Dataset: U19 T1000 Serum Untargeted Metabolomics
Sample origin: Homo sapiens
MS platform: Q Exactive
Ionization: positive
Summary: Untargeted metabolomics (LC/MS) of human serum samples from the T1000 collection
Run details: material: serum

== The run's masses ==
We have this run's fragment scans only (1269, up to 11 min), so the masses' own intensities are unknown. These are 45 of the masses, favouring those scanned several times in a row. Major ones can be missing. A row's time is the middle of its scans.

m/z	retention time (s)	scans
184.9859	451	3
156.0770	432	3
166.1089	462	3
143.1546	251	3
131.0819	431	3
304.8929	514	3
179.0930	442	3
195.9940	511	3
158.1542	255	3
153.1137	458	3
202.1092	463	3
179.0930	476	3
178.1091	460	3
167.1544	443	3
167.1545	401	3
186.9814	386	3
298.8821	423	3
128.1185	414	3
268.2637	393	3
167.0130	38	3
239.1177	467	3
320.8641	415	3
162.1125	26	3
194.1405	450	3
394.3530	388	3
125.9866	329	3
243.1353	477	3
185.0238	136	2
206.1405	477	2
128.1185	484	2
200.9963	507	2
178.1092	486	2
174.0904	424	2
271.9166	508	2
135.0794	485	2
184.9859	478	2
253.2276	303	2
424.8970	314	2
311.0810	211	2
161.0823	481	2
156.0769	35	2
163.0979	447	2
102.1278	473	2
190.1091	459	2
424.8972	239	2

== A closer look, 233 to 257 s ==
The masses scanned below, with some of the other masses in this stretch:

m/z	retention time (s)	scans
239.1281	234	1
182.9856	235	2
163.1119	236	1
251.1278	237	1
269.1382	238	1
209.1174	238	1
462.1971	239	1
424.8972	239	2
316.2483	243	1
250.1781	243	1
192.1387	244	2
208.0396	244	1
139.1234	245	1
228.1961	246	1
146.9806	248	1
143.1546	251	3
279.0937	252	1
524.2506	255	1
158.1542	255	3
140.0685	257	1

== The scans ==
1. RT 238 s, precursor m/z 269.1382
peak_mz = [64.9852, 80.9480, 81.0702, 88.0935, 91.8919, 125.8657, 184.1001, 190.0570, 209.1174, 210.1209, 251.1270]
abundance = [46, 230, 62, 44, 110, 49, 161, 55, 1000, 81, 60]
Ion C14H21O5+, likely [M+H]+ of C14H20O5; structure open. Confidence 0.74.
Peak assignments:
- 209.1174: C12H17O3+ loss of C2H4O2
- 81.0702: C6H9+ loss of C8H12O5
Ranked candidates for C14H20O5 [M+H]+:
- CCCCCc1oc(CCC(=O)O)c(C(=O)O)c1C: 0.51
- not listed: 0.49

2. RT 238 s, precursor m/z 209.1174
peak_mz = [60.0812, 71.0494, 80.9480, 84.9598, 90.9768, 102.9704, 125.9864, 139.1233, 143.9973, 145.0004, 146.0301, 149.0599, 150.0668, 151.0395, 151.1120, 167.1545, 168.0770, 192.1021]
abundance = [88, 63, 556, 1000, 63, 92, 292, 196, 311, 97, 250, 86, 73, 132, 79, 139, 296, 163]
Tentative composition C12H17O3+. This scan alone may not settle the call. Some main peaks are unassigned, so the spectrum may be mixed.

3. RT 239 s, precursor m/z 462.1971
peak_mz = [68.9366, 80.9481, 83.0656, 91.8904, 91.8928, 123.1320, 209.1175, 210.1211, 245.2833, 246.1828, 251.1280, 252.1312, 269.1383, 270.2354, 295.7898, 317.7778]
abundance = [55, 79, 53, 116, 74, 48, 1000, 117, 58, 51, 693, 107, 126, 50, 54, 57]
Tentative composition C20H32NO11+. This scan alone may not settle the call. Confidence 0.78.
Peak assignments:
- 269.1383: C14H21O5+ loss of C6H11NO6
- 251.1280: C14H19O4+
- 209.1175: C12H17O3+

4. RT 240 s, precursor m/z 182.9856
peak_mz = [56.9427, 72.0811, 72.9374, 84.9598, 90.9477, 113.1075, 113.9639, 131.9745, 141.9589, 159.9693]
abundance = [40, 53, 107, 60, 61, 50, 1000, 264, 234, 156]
Reads as inorganic or metal-containing ion. Confidence 0.80.

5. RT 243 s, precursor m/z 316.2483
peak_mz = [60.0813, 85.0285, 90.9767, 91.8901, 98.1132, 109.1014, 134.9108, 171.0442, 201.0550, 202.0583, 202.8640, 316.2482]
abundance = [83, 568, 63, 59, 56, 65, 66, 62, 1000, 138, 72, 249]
Composition C17H34NO4+; not identified further. Some main peaks are unassigned, so the spectrum may be mixed.

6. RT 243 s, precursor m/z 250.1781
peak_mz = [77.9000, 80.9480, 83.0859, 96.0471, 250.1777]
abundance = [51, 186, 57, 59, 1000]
Composition C13H25NNaO2+; not identified further. This ion alone may not settle the call.

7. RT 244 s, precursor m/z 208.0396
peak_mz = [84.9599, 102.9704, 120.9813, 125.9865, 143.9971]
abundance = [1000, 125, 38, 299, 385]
Probably not a sample metabolite as such: calcium adduct ion, CaC7H10N3O2+. Confidence 0.80.

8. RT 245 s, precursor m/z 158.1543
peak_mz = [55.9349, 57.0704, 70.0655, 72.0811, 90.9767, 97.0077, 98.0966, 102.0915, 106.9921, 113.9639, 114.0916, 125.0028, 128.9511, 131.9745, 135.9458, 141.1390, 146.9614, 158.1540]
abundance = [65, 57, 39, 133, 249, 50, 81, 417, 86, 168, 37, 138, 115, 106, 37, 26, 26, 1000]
Composition C9H20NO+; not identified further.

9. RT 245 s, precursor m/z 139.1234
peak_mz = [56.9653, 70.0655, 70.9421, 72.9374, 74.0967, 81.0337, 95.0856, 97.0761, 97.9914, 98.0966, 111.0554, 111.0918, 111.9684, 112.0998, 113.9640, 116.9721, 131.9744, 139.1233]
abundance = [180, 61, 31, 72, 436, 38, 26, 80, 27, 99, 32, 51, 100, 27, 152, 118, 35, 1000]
Tentative composition C8H15N2+. This scan alone may not settle the call. Confidence 0.71.
Peak assignments:
- 139.1233: precursor
- 111.0918: C6H11N2+ loss of C2H4
- 98.0966: C6H12N+ loss of C2H3N
- 97.0761: C5H9N2+ loss of C3H6
- 95.0856: C7H11+ loss of CH4N2
- 74.0967: C4H12N+ loss of C4H3N
- 70.0655: C4H8N+ loss of C4H7N

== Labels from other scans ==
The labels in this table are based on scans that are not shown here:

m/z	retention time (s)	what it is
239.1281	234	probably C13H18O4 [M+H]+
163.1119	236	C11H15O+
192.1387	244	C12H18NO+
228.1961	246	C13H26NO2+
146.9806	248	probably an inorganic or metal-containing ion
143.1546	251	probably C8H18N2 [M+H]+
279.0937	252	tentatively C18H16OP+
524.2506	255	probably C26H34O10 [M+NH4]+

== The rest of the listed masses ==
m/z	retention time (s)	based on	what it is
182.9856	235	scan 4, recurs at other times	probably an inorganic or metal-containing ion (perhaps background, or a peak's tail)
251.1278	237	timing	probably [M+H-H2O]+ of the molecule that gives 269.1382 (C14H20O5)
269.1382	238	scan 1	probably C14H20O5 [M+H]+
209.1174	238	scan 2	tentatively C12H17O3+ (the spectrum may be mixed)
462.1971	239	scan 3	tentatively C20H32NO11+
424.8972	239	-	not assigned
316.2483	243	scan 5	probably C17H34NO4+ (the spectrum may be mixed)
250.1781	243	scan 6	probably C13H25NNaO2+
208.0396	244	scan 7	probably a calcium adduct ion
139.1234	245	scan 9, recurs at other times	tentatively C8H15N2+ (perhaps background, or a peak's tail)
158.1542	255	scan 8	probably C9H20NO+
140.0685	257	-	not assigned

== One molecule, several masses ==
- At 238 s, 2 masses probably come from one molecule, C14H20O5: 269.1382 [M+H]+ and 251.1278 [M+H-H2O]+.